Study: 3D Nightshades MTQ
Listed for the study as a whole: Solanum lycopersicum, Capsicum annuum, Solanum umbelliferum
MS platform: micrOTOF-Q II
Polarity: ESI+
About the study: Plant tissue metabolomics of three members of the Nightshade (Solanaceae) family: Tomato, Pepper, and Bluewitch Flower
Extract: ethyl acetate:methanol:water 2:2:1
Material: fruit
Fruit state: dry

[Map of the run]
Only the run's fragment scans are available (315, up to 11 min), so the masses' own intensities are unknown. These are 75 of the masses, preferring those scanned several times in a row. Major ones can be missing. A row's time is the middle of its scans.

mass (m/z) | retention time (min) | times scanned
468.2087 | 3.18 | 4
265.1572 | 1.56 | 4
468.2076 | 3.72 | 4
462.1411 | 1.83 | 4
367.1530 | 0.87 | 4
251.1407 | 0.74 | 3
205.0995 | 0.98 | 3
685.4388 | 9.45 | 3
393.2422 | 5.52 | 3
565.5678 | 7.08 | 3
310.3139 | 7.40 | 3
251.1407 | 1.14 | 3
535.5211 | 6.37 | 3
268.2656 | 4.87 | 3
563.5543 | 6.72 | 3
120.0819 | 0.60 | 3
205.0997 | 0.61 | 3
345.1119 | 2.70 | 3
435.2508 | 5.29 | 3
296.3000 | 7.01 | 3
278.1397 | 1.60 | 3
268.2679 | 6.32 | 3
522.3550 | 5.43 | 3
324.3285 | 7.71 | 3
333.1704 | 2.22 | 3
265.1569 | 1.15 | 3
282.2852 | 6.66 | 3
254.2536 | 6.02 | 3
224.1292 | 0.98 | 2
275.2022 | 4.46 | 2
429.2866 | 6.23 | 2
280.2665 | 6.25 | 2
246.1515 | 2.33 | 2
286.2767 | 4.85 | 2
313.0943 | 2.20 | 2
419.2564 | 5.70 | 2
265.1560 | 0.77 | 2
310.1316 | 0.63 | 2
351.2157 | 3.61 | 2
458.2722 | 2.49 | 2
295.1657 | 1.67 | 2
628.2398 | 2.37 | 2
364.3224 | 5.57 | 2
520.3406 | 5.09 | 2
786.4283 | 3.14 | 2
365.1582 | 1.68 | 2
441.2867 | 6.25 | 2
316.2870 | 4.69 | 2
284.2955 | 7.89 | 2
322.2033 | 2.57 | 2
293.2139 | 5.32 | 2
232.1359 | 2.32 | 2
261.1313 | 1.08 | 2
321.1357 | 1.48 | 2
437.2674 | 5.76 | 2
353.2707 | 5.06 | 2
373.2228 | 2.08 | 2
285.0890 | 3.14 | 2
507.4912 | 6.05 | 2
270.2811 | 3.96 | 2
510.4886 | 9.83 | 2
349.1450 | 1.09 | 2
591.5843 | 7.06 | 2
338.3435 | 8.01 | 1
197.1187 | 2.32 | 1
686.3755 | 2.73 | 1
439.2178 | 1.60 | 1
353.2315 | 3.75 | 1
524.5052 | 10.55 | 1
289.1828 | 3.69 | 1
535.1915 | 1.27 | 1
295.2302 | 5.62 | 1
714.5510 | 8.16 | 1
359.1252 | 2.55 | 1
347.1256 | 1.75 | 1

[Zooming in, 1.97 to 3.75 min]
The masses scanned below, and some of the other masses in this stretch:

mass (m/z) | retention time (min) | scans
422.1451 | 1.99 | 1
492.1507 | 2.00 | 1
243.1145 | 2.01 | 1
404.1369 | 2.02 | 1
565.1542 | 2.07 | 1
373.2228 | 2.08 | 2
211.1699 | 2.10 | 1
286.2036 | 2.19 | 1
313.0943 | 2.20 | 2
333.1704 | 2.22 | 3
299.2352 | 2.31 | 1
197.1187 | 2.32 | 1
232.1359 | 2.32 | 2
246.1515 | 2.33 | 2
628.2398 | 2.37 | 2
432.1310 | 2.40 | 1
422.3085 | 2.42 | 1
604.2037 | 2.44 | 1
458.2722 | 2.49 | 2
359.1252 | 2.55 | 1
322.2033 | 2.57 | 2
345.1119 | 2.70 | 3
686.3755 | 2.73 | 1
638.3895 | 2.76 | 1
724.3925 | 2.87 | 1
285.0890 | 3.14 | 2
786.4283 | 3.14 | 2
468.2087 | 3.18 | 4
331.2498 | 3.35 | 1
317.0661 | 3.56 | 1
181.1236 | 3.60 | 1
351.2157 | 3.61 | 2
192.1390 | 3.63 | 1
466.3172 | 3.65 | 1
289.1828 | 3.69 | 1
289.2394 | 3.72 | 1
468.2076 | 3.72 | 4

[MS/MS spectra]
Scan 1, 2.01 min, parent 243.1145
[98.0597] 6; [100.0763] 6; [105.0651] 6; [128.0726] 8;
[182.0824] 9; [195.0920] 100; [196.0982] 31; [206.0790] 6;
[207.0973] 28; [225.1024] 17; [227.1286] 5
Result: Tentatively Fusarindole C, OCCC(O)c1nccc2c1[nH]c1ccccc12 (C14H14N2O2, [M+H]+).
Peak formulas, by exact mass:
  225.1024 = C14H13N2O+ (loss of H2O)
  195.0920 = C13H11N2+ (loss of CH4O2)
  105.0651 = C3H9N2O2+ (loss of C11H6)
  100.0763 = C5H10NO+ (loss of C9H5NO)
  98.0597 = C5H8NO+ (loss of C9H7NO)
Candidates for C14H14N2O2 [M+H]+, with the chance of each:
  Fusarindole C, OCCC(O)c1nccc2c1[nH]c1ccccc12: 0.61
  none of these: 0.39

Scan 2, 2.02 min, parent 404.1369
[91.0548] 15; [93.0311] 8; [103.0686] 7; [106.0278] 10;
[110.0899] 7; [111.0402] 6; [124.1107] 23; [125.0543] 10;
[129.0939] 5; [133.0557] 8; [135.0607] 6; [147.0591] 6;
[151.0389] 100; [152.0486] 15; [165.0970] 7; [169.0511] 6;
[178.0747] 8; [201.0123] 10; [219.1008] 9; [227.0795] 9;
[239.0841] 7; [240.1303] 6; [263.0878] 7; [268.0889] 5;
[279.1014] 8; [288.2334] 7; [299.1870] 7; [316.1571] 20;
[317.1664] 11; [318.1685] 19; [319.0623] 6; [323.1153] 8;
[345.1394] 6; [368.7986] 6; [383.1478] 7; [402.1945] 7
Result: Ion formula probably C20H22NO8+. Another ion of the same compound would help confirm this.
Peak formulas, by exact mass:
  319.0623 = C19H11O5+
  316.1571 = C18H22NO4+ (loss of C2O4)
  279.1014 = C18H15O3+ (loss of C2H7NO5)
  263.0878 = C14H15O5+ (loss of C6H7NO3)
  239.0841 = C19H11+
  219.1008 = C13H15O3+ (loss of C7H7NO5)
  152.0486 = C11H6N+
  151.0389 = C8H7O3+
  124.1107 = C8H14N+
  106.0278 = C6H4NO+
  91.0548 = C7H7+

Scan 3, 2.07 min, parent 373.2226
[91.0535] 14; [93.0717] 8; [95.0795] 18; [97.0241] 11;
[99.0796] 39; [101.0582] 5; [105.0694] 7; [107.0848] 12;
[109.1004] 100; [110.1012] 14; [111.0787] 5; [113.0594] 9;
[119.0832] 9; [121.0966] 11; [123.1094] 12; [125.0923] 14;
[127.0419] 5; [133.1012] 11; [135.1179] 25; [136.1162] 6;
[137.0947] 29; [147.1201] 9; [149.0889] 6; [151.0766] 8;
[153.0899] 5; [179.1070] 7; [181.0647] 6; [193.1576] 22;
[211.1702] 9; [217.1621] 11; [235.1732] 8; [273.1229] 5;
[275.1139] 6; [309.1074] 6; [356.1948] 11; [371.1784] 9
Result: Likely formula C19H32O7 ([M+H]+, ion C19H33O7+).
Peak formulas, by exact mass:
  275.1139 = C12H19O7+ (loss of C7H14)
  211.1702 = C13H23O2+ (loss of C6H10O5)
  193.1576 = C13H21O+ (loss of C6H12O6)
  181.0647 = C13H9O+
  179.1070 = C11H15O2+ (loss of C8H18O5)
  153.0899 = C9H13O2+
  151.0766 = C9H11O2+
  137.0947 = C9H13O+
  135.1179 = C10H15+
  133.1012 = C10H13+
  113.0594 = C6H9O2+
  111.0787 = C7H11O+
  109.1004 = C8H13+
  107.0848 = C8H11+
  105.0694 = C8H9+
  101.0582 = C5H9O2+
  99.0796 = C6H11O+
  91.0535 = C7H7+
Candidates for C19H32O7 [M+H]+, with the chance of each:
  CC1=CC(=O)CC(C)(C)C1CCC(C)OC1OC(CO)C(O)C(O)C1O: 0.16
  9-Hydroxy-7-megastigmen-3-one glucoside, CC(C=CC1C(C)CC(=O)CC1(C)C)OC1OC(CO)C(O)C(O)C1O: 0.10
  Megastigm-5-en-4-one 9-glucoside, CC1=C(CCC(C)OC2OC(CO)C(O)C(O)C2O)C(C)(C)CCC1=O: 0.07
  none of these: 0.67

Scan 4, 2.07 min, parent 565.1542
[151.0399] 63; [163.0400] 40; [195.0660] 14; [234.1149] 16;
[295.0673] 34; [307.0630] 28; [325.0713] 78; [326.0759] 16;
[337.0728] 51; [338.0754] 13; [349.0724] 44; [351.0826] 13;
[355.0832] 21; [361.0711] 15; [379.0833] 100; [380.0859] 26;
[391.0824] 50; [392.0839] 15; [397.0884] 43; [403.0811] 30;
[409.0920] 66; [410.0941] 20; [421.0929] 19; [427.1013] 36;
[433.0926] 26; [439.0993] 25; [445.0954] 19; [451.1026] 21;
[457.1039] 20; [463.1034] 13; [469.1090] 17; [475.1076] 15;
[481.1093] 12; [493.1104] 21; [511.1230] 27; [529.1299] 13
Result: [M+H]+ of C26H28O14: Isoschaftoside, O=c1cc(-c2ccc(O)cc2)oc2c(C3OC(CO)C(O)C(O)C3O)c(O)c(C3OCC(O)C(O)C3O)c(O)c12, or an isomer much like it. Class: Flavonoids.
Peak formulas, by exact mass:
  529.1299 = C26H25O12+ (loss of 2 H2O)
  511.1230 = C26H23O11+ (loss of 3 H2O)
  493.1104 = C26H21O10+
  481.1093 = C25H21O10+
  475.1076 = C19H23O14+ (loss of C7H6)
  469.1090 = C24H21O10+
  439.0993 = C23H19O9+
  427.1013 = C22H19O9+ (loss of C4H10O5)
  409.0920 = C15H21O13+ (loss of C11H8O)
  403.0811 = C23H15O7+
  397.0884 = C21H17O8+ (loss of C5H12O6)
  391.0824 = C15H19O12+ (loss of C11H10O2)
  379.0833 = C14H19O12+ (loss of C12H10O2)
  351.0826 = C20H15O6+
  349.0724 = C13H17O11+
  325.0713 = C18H13O6+
  295.0673 = C10H15O10+
  195.0660 = C10H11O4+
  163.0400 = C9H7O3+
  151.0399 = C8H7O3+

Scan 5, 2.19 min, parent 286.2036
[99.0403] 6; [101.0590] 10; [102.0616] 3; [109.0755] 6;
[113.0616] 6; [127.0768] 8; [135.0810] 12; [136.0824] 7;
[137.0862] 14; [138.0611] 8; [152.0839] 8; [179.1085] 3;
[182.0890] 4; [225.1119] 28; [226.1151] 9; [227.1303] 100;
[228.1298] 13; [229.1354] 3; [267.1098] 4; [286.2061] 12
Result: Ion formula probably C15H28NO4+. This scan alone may not settle the call. Some main peaks are unassigned, so the spectrum may be mixed.

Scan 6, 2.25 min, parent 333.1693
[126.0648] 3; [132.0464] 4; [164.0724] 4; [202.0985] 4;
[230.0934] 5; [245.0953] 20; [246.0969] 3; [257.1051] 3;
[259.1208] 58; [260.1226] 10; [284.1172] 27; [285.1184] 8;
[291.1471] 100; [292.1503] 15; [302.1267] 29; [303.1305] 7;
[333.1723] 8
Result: Likely formula C15H20N6O3 ([M+H]+, ion C15H21N6O3+).
Peak formulas, by exact mass:
  302.1267 = C14H16N5O3+ (loss of CH5N)
  291.1471 = C14H19N4O3+ (loss of CH2N2)
  259.1208 = C13H15N4O2+ (loss of C2H6N2O)
  230.0934 = C12H12N3O2+ (loss of C3H9N3O)

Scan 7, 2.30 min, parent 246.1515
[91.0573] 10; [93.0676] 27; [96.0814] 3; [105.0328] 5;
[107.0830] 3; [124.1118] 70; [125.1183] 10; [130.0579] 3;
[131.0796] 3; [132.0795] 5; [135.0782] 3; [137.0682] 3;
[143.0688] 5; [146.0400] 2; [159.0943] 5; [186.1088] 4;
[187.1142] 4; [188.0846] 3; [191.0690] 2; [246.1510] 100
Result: Tentatively 3beta-Benzoyloxytropane, CN1C2CCC1CC(OC(=O)c1ccccc1)C2 (C15H19NO2, [M+H]+). Class: Benzene and substituted derivatives.
Peak formulas, by exact mass:
  246.1510 = C15H20NO2+ (precursor)
  132.0795 = C9H10N+ (loss of C6H10O2)
  124.1118 = C8H14N+ (loss of C7H6O2)
  105.0328 = C7H5O+ (loss of C8H15NO)
Candidates for C15H19NO2 [M+H]+, with the chance of each:
  3beta-Benzoyloxytropane, CN1C2CCC1CC(OC(=O)c1ccccc1)C2: 0.63
  none of these: 0.37

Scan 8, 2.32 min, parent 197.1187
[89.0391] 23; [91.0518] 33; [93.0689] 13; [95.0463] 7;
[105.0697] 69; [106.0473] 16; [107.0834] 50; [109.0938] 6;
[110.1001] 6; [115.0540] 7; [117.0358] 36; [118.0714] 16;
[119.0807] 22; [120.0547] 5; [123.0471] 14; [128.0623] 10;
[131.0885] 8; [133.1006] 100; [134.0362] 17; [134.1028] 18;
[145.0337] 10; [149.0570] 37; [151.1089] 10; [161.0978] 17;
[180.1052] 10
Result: The ion is C11H17O3+.

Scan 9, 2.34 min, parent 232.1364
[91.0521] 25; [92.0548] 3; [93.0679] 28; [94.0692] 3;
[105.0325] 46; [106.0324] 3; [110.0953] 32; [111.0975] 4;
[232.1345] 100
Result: Likely [(1R,5S)-8-azabicyclo[3.2.1]octan-3-yl] benzoate, O=C(OC1CC2CCC(C1)N2)c1ccccc1 (C14H17NO2, [M+H]+). Class: Benzene and substituted derivatives.
Peak formulas, by exact mass:
  232.1345 = C14H18NO2+ (precursor)
  110.0953 = C7H12N+ from *C1CC2CCC(C1)N2
  105.0325 = C7H5O+ benzoyl
  93.0679 = C7H9+ (loss of C7H9NO2)
Candidates for C14H17NO2 [M+H]+, with the chance of each:
  [(1R,5S)-8-azabicyclo[3.2.1]octan-3-yl] benzoate, O=C(OC1CC2CCC(C1)N2)c1ccccc1: 0.70
  none of these: 0.30

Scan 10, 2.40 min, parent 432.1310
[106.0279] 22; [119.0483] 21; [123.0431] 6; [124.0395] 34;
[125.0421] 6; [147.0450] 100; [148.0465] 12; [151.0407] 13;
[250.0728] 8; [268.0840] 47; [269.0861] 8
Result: Likely formula C21H21NO9 ([M+H]+, ion C21H22NO9+).
Peak formulas, by exact mass:
  268.0840 = C12H14NO6+ (loss of C9H8O3)
  250.0728 = C12H12NO5+ (loss of C9H10O4)
  147.0450 = C9H7O2+
  124.0395 = C6H6NO2+
  123.0431 = C7H7O2+
  119.0483 = C8H7O+
  106.0279 = C6H4NO+
Candidates for C21H21NO9 [M+H]+, with the chance of each:
  O=C(C=Cc1ccc(O)cc1)OC1OC(COC(=O)c2cccnc2)C(O)C(O)C1O (in silico): 0.15
  O=C(C=Cc1ccc(O)cc1)OCC1OC(OC(=O)c2cccnc2)C(O)C(O)C1O (in silico): 0.04
  none of these: 0.81

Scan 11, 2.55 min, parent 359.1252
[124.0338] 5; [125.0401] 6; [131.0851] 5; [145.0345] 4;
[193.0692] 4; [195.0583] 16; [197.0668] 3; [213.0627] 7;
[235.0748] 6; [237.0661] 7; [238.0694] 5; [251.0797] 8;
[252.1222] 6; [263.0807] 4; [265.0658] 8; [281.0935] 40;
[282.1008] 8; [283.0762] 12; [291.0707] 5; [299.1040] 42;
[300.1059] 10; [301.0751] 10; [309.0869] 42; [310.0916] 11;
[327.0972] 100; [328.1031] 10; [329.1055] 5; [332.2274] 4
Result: Likely formula C18H18N2O6 ([M+H]+, ion C18H19N2O6+).
Peak formulas, by exact mass:
  327.0972 = C17H15N2O5+ (loss of CH4O)
  309.0869 = C17H13N2O4+
  299.1040 = C16H15N2O4+ (loss of C2H4O2)
  281.0935 = C16H13N2O3+ (loss of C2H6O3)
  263.0807 = C16H11N2O2+
  251.0797 = C15H11N2O2+ (loss of C3H8O4)
  238.0694 = C11H12NO5+ (loss of C7H7NO)
  237.0661 = C14H9N2O2+ (loss of C4H10O4)
  235.0748 = C16H11O2+ (loss of C2H8N2O4)
  131.0851 = C10H11+

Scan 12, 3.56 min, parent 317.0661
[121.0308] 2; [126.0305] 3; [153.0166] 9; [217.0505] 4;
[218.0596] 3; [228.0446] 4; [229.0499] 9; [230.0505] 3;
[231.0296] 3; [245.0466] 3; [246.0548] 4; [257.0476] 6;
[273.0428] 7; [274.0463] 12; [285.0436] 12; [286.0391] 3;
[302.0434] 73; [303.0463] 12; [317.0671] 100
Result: The ion is C16H13O7+. Class: Flavonoids.
Peak formulas, by exact mass:
  317.0671 = C16H13O7+ (precursor)
  229.0499 = C13H9O4+ (loss of C3H4O3)
  217.0505 = C12H9O4+ (loss of C4H4O3)
  153.0166 = C7H5O4+ (loss of C9H8O3)

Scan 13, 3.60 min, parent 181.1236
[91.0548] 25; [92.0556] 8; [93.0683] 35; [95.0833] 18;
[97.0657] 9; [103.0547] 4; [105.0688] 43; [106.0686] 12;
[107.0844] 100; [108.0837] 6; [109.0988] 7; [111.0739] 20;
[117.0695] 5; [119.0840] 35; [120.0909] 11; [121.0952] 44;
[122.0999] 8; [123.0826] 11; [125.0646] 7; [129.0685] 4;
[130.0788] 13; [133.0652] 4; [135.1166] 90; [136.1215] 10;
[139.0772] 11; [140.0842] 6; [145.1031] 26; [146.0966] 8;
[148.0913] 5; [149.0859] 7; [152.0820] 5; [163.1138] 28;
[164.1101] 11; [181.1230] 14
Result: Likely Dihydroactinidiolide, CC1(C)CCCC2(C)OC(=O)C=C12 (C11H16O2, [M+H]+).
Peak formulas, by exact mass:
  181.1230 = C11H17O2+ (precursor)
  135.1166 = C10H15+ (loss of CH2O2)
  133.0652 = C9H9O+
  129.0685 = C10H9+
  119.0840 = C9H11+ (loss of C2H6O2)
  117.0695 = C9H9+
  107.0844 = C8H11+ (loss of C3H6O2)
  105.0688 = C8H9+ (loss of C3H8O2)
  97.0657 = C6H9O+ (loss of C5H8O)
  93.0683 = C7H9+ (loss of C4H8O2)
  91.0548 = C7H7+ (loss of C4H10O2)
Candidates for C11H16O2 [M+H]+, with the chance of each:
  Dihydroactinidiolide, CC1(C)CCCC2(C)OC(=O)C=C12: 0.70
  3,6,6-trimethyl-4,5,7,7a-tetrahydro-1-benzofuran-2-one, CC1=C2CCC(C)(C)CC2OC1=O: 0.06
  3,4-dimethyl-1-oxaspiro[4.5]dec-3-en-2-one, CC1=C(C)C2(CCCCC2)OC1=O: 0.05
  none of these: 0.19

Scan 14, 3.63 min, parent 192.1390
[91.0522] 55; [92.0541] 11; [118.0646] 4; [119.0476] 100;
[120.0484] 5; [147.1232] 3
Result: The ion is C12H18NO+. Class: Benzene and substituted derivatives.
Peak formulas, by exact mass:
  119.0476 = C8H7O+ (loss of C4H11N)
  118.0646 = C8H8N+ (loss of C4H10O)
  91.0522 = C7H7+ (loss of C5H11NO)

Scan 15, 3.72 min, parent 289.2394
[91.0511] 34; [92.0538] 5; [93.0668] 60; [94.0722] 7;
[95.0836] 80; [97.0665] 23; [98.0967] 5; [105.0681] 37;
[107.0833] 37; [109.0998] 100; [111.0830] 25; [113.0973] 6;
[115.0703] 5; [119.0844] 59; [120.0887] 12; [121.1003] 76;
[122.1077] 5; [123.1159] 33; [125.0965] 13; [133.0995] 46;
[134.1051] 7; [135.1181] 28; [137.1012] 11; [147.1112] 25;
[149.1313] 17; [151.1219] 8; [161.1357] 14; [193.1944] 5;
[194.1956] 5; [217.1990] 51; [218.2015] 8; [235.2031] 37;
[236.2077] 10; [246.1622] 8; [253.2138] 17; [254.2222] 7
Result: Ion formula probably C16H33O4+.
Peak formulas, by exact mass:
  253.2138 = C16H29O2+ (loss of 2 H2O)
  235.2031 = C16H27O+ (loss of 3 H2O)
  193.1944 = C14H25+
  149.1313 = C11H17+
  135.1181 = C10H15+
  133.0995 = C10H13+
  125.0965 = C8H13O+
  123.1159 = C9H15+
  121.1003 = C9H13+
  119.0844 = C9H11+
  113.0973 = C7H13O+ (loss of C9H20O3)
  109.0998 = C8H13+
  105.0681 = C8H9+
  97.0665 = C6H9O+
  95.0836 = C7H11+

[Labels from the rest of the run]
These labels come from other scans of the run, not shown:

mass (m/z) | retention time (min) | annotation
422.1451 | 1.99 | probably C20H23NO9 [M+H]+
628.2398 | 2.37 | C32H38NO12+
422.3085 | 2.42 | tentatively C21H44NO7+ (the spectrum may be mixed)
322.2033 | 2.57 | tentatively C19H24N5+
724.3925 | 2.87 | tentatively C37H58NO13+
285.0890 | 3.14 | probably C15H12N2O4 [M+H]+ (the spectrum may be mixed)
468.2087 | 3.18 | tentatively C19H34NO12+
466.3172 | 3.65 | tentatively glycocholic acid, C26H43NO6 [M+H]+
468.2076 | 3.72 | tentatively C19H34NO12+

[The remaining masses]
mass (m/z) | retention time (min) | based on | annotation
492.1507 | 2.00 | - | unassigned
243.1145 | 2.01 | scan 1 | tentatively Fusarindole C, C14H14N2O2 [M+H]+
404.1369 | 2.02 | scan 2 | tentatively C20H22NO8+
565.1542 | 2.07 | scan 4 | Isoschaftoside or an isomer, C26H28O14 [M+H]+
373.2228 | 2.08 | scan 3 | probably C19H32O7 [M+H]+
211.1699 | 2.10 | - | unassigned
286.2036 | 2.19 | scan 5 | tentatively C15H28NO4+ (the spectrum may be mixed)
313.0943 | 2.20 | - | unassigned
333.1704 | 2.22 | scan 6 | probably C15H20N6O3 [M+H]+
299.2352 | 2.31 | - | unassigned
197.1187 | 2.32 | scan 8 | probably C11H17O3+
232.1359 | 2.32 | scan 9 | likely [(1R,5S)-8-azabicyclo[3.2.1]octan-3-yl] benzoate, C14H17NO2 [M+H]+
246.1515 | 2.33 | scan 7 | tentatively 3beta-Benzoyloxytropane, C15H19NO2 [M+H]+
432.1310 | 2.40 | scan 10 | probably C21H21NO9 [M+H]+
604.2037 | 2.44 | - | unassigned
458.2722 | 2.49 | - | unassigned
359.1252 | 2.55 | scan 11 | probably C18H18N2O6 [M+H]+
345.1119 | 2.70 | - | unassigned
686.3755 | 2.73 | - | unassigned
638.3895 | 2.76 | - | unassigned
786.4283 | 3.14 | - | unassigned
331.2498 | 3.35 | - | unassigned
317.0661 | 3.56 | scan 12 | C16H13O7+
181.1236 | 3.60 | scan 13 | likely Dihydroactinidiolide, C11H16O2 [M+H]+
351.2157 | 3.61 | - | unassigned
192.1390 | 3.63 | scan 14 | C12H18NO+
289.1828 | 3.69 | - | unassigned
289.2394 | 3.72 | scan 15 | tentatively C16H33O4+